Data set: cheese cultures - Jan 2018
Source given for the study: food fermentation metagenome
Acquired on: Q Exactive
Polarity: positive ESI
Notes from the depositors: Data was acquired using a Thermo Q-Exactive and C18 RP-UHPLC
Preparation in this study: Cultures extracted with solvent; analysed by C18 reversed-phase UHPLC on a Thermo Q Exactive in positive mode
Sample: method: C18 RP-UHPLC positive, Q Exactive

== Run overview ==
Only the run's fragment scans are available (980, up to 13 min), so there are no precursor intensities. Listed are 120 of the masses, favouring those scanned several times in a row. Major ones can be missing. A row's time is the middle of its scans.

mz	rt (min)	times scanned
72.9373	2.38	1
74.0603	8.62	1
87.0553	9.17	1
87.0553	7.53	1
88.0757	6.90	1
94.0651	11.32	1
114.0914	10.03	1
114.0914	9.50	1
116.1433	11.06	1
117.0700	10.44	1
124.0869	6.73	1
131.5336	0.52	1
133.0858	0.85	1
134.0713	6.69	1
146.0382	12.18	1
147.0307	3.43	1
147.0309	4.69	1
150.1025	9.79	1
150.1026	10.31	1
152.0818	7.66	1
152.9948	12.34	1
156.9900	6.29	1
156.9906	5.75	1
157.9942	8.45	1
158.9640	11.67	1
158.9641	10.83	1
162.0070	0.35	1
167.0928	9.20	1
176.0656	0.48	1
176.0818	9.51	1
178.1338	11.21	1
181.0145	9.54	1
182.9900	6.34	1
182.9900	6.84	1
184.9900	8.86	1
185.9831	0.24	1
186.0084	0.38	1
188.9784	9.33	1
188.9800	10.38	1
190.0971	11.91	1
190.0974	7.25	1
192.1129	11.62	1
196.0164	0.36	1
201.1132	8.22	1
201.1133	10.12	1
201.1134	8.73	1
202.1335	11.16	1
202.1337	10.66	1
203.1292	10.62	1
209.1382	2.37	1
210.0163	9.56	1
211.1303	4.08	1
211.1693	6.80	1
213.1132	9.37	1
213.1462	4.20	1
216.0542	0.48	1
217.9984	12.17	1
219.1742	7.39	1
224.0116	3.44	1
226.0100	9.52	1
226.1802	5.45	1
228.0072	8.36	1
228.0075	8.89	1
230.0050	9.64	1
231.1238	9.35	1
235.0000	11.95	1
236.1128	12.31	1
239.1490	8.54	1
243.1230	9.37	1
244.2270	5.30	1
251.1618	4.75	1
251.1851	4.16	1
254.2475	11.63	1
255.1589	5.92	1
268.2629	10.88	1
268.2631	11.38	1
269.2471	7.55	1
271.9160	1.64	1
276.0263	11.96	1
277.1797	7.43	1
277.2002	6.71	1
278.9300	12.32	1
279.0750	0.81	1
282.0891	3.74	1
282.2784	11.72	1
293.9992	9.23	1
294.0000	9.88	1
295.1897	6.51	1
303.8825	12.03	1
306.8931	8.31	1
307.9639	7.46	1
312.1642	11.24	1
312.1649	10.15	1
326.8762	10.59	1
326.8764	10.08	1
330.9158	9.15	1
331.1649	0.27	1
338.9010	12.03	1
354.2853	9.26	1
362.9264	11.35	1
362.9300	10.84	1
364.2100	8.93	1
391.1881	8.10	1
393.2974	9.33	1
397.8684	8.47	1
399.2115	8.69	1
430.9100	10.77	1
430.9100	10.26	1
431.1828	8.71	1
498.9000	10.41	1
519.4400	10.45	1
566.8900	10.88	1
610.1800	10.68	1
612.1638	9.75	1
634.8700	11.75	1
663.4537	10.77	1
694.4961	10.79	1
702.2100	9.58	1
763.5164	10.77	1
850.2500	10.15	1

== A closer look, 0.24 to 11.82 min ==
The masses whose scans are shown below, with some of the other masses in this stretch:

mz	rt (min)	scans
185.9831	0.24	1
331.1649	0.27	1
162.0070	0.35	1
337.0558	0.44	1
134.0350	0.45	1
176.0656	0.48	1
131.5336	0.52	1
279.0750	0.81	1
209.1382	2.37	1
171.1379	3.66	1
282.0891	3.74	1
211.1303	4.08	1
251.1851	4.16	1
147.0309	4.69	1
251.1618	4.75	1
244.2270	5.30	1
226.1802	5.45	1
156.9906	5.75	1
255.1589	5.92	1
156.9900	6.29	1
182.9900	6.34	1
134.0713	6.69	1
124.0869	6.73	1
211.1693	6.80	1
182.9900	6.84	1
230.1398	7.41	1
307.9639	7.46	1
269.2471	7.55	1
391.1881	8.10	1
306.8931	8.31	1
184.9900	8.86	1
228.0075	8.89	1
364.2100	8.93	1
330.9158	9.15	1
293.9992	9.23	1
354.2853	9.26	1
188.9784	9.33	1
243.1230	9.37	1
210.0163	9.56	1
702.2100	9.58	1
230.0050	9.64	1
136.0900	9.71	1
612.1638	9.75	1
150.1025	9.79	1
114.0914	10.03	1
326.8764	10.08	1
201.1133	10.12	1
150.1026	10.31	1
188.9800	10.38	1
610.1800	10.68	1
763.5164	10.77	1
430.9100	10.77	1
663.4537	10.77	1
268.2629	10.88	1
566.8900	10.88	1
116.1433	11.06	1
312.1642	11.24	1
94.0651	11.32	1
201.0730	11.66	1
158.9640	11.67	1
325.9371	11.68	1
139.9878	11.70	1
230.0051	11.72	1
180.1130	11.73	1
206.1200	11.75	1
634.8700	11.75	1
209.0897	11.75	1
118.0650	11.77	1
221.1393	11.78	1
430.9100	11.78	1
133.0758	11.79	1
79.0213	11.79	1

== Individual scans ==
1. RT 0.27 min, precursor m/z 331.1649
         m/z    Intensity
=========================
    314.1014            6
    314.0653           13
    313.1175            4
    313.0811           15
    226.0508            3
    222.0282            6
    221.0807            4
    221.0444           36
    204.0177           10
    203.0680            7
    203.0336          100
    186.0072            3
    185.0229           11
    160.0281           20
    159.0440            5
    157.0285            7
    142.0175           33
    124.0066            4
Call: Ion formula probably C18H23N2O4+.

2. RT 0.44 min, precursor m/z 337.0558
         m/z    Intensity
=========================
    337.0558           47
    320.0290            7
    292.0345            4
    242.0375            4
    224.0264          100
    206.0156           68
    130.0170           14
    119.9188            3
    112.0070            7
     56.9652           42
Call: Probably not a sample metabolite as such: calcium adduct ion, CaC18H17O2S+.

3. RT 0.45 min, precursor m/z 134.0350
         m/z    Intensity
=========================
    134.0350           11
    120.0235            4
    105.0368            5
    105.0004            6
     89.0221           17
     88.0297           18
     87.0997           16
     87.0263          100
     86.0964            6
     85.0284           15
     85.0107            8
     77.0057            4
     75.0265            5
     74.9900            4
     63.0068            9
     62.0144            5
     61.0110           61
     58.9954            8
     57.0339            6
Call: Likely formula C5H8O2S ([M+H]+, ion C5H9O2S+). What was isolated is the M+1 isotope of that ion.

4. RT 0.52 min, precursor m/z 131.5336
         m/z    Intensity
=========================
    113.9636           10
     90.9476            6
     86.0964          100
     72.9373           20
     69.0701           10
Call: Reads as inorganic or metal-containing ion.

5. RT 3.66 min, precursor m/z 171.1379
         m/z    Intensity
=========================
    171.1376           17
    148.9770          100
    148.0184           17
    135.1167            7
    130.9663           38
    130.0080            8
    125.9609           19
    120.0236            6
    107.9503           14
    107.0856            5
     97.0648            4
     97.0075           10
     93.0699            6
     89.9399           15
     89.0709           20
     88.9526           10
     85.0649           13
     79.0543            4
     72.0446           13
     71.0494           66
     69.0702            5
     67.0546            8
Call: Composition C10H19O2+; not identified further. Some main peaks are unassigned, so the spectrum may be mixed.

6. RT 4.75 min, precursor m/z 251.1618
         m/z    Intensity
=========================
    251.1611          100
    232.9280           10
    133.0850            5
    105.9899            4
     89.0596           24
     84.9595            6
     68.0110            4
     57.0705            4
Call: Ion formula probably C13H24NaO3+.
Peak assignments:
251.1611: precursor
57.0705: C4H9+
Candidates for C13H24O3 [M+Na]+, with the chance of each:
CC1CCC(C(C)C)C2(C1)OCC(CO)O2 (44%)
not listed (56%)

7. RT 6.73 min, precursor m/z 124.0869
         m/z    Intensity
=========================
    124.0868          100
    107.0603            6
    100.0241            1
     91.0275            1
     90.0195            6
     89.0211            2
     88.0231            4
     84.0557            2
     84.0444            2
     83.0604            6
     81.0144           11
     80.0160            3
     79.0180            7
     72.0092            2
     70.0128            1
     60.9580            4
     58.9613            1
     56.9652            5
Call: Composition C6H10N3+; not identified further.

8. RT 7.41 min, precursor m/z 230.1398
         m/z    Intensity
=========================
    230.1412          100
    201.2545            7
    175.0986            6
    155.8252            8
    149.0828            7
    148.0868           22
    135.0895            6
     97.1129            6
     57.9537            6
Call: Likely formula C12H15N5 ([M+H]+, ion C12H16N5+). A better scan would help confirm this.
Peak assignments:
230.1412: precursor
175.0986: C9H11N4+
149.0828: C7H9N4+
148.0868: C8H10N3+

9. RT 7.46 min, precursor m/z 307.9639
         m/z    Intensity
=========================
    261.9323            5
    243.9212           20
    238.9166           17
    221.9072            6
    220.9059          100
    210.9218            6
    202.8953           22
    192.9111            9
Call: Reads as inorganic or metal-containing ion.

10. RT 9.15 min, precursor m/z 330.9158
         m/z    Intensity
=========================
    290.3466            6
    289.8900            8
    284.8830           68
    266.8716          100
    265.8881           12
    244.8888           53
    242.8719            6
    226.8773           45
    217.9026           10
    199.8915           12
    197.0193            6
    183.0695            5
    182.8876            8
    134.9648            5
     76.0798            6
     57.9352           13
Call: Reads as inorganic or metal-containing ion.

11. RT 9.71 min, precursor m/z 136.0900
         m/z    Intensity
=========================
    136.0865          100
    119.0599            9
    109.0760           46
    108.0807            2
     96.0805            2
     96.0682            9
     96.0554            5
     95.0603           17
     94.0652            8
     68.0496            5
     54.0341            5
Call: No annotation.

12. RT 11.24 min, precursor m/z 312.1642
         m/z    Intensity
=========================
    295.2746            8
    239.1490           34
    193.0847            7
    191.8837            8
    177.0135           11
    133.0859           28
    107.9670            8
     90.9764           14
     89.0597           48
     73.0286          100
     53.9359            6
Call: Likely formula C12H22O8 ([M+NH4]+, ion C12H26NO8+). Likely class: Carboxylic acids and derivatives.
Peak assignments:
239.1490: C10H23O6+
193.0847: C11H13O3+
133.0859: C6H13O3+
89.0597: C4H9O2+
73.0286: C3H5O2+
Candidates for C12H22O8 [M+NH4]+, with the chance of each:
O=COCCOCCOCCOCCOCCOC=O (in silico) (18%)
not listed (82%)

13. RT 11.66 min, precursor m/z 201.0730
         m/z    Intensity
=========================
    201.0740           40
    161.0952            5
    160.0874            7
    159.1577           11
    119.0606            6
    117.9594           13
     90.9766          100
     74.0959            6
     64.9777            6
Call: Not annotated.

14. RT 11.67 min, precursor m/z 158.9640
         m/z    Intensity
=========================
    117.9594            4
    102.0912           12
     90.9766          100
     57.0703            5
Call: Reads as salt cluster ion.

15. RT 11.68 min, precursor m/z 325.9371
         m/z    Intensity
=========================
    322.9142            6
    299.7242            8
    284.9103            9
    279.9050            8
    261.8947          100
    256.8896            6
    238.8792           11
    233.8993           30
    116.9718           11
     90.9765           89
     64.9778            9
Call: Reads as inorganic or metal-containing ion.

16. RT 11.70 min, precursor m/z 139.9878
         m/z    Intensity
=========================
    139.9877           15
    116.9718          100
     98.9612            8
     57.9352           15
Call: Probably not a sample metabolite as such: nickel adduct ion, NiC4H6N2+.

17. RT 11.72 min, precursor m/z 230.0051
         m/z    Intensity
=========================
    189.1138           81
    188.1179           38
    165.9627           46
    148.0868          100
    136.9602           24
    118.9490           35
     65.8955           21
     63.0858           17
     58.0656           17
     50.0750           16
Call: Reads as inorganic or metal-containing ion. A better scan would help confirm this.

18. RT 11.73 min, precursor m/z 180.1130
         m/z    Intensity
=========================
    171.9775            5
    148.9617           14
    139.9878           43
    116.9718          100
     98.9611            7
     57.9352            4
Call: Reads as inorganic or metal-containing ion.

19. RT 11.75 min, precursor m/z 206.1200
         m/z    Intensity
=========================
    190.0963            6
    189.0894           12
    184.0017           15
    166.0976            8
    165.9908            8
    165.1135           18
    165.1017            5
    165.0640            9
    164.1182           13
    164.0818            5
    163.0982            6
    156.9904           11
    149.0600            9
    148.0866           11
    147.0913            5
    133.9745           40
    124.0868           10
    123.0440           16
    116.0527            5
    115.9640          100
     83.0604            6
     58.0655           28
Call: Unknown.

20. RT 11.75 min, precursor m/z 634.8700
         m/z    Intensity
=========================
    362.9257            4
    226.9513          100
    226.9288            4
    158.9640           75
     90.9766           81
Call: Reads as inorganic or metal-containing ion.

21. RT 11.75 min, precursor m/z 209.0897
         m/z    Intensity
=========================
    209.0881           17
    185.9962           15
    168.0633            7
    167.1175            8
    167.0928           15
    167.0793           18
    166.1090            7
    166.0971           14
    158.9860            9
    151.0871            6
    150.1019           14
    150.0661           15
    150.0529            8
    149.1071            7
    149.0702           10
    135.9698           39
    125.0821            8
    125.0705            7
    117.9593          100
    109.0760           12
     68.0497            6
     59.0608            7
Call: Composition C8H14N2NaO3+; not identified further. This ion alone may not settle the call. Some main peaks are unassigned, so the spectrum may be mixed.

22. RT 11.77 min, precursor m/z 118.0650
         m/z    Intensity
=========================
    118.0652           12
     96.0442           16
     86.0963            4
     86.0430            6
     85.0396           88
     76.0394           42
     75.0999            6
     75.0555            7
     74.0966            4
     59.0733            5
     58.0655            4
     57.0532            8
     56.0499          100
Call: Ion formula probably C8H8N+.

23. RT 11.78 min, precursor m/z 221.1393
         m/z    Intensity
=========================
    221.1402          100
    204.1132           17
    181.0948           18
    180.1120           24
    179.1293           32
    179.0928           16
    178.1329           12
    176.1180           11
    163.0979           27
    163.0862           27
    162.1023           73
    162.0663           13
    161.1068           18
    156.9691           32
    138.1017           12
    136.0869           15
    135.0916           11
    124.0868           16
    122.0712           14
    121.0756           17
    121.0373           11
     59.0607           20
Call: Ion formula probably C11H17N4O+.
Peak assignments:
221.1402: precursor
204.1132: C11H14N3O+
180.1120: C9H14N3O+
179.1293: C9H15N4+
179.0928: C8H11N4O+
178.1329: C10H16N3+
176.1180: C10H14N3+
163.0979: C8H11N4+
163.0862: C9H11N2O+
162.1023: C9H12N3+
162.0663: C8H8N3O+
161.1068: C10H13N2+
138.1017: C7H12N3+
136.0869: C7H10N3+
135.0916: C8H11N2+
124.0868: C6H10N3+
122.0712: C6H8N3+
121.0756: C7H9N2+
59.0607: C2H7N2+

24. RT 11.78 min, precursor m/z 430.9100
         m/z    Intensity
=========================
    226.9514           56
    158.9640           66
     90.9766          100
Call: Reads as salt cluster ion.

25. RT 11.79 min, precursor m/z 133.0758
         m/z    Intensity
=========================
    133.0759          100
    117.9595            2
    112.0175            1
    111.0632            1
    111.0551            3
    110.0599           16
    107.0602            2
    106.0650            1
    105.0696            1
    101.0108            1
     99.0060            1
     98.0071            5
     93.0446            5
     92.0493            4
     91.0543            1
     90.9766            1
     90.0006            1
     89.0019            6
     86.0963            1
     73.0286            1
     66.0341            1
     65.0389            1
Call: Ion formula probably C8H9N2+. This ion alone may not settle the call.

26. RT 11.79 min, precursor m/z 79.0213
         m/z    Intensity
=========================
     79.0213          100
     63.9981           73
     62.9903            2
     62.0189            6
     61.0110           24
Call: Ion formula probably C2H7OS+.
Peak assignments:
79.0213: precursor
61.0110: C2H5S+
Candidates for C2H6OS [M+H]+, with the chance of each:
Dimethyl sulfoxide, C[S+](C)[O-] (41%)
2-Mercaptoethanol, OCCS (4%)
not listed (55%)

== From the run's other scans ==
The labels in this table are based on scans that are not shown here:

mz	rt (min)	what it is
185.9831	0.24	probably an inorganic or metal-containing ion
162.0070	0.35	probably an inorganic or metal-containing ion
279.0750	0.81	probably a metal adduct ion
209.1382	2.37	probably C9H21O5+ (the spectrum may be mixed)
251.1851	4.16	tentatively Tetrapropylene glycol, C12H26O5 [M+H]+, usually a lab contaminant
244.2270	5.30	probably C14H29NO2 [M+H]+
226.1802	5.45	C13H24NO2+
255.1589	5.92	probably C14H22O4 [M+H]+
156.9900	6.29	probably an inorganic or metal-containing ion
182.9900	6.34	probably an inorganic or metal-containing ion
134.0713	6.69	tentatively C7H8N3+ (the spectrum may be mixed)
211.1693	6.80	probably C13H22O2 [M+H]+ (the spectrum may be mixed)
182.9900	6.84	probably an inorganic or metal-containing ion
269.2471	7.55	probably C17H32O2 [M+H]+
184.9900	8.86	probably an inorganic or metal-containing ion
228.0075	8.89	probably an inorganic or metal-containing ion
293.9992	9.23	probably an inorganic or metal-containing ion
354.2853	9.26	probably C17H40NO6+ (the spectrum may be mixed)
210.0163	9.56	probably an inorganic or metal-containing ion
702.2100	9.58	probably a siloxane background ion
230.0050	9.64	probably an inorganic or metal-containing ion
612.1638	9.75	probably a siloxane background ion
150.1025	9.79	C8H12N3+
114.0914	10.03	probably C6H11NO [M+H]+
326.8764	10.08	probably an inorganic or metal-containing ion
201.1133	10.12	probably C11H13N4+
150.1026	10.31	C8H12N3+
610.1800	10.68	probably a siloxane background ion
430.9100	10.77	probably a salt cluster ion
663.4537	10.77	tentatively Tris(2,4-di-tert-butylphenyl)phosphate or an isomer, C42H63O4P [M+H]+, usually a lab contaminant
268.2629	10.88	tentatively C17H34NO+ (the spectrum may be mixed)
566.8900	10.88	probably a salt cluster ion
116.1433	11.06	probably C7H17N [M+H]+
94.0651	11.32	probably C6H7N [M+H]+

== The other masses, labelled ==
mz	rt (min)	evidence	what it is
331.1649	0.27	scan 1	tentatively C18H23N2O4+
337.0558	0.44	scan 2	probably a calcium adduct ion
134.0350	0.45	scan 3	perhaps an isotope peak of C5H9O2S+
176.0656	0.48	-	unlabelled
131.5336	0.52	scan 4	probably an inorganic or metal-containing ion
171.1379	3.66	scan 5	probably C10H19O2+ (the spectrum may be mixed)
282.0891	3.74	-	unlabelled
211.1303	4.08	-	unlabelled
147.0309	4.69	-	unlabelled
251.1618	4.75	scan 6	tentatively C13H24NaO3+
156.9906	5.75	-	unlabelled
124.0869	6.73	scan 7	probably C6H10N3+
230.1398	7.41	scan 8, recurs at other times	probably C12H15N5 [M+H]+ (perhaps background, or a peak's tail)
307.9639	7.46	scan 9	probably an inorganic or metal-containing ion
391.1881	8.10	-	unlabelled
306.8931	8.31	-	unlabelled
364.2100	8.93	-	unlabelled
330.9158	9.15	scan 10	probably an inorganic or metal-containing ion
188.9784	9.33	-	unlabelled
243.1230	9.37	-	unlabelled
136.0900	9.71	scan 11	unlabelled
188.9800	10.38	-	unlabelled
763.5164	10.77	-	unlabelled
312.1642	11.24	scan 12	probably C12H22O8 [M+NH4]+
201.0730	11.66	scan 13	unlabelled
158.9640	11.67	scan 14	probably a salt cluster ion
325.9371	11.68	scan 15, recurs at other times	probably an inorganic or metal-containing ion (perhaps background, or a peak's tail)
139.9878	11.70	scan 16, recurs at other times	probably a nickel adduct ion (perhaps background, or a peak's tail)
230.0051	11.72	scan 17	probably an inorganic or metal-containing ion
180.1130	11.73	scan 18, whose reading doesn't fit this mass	unlabelled
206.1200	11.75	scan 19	unlabelled
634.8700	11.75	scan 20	probably an inorganic or metal-containing ion
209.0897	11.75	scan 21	probably C8H14N2NaO3+ (the spectrum may be mixed)
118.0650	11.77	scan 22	tentatively C8H8N+
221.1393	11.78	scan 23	tentatively C11H17N4O+
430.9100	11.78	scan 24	probably a salt cluster ion
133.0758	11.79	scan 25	tentatively C8H9N2+
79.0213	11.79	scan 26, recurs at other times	tentatively C2H7OS+ (perhaps background, or a peak's tail)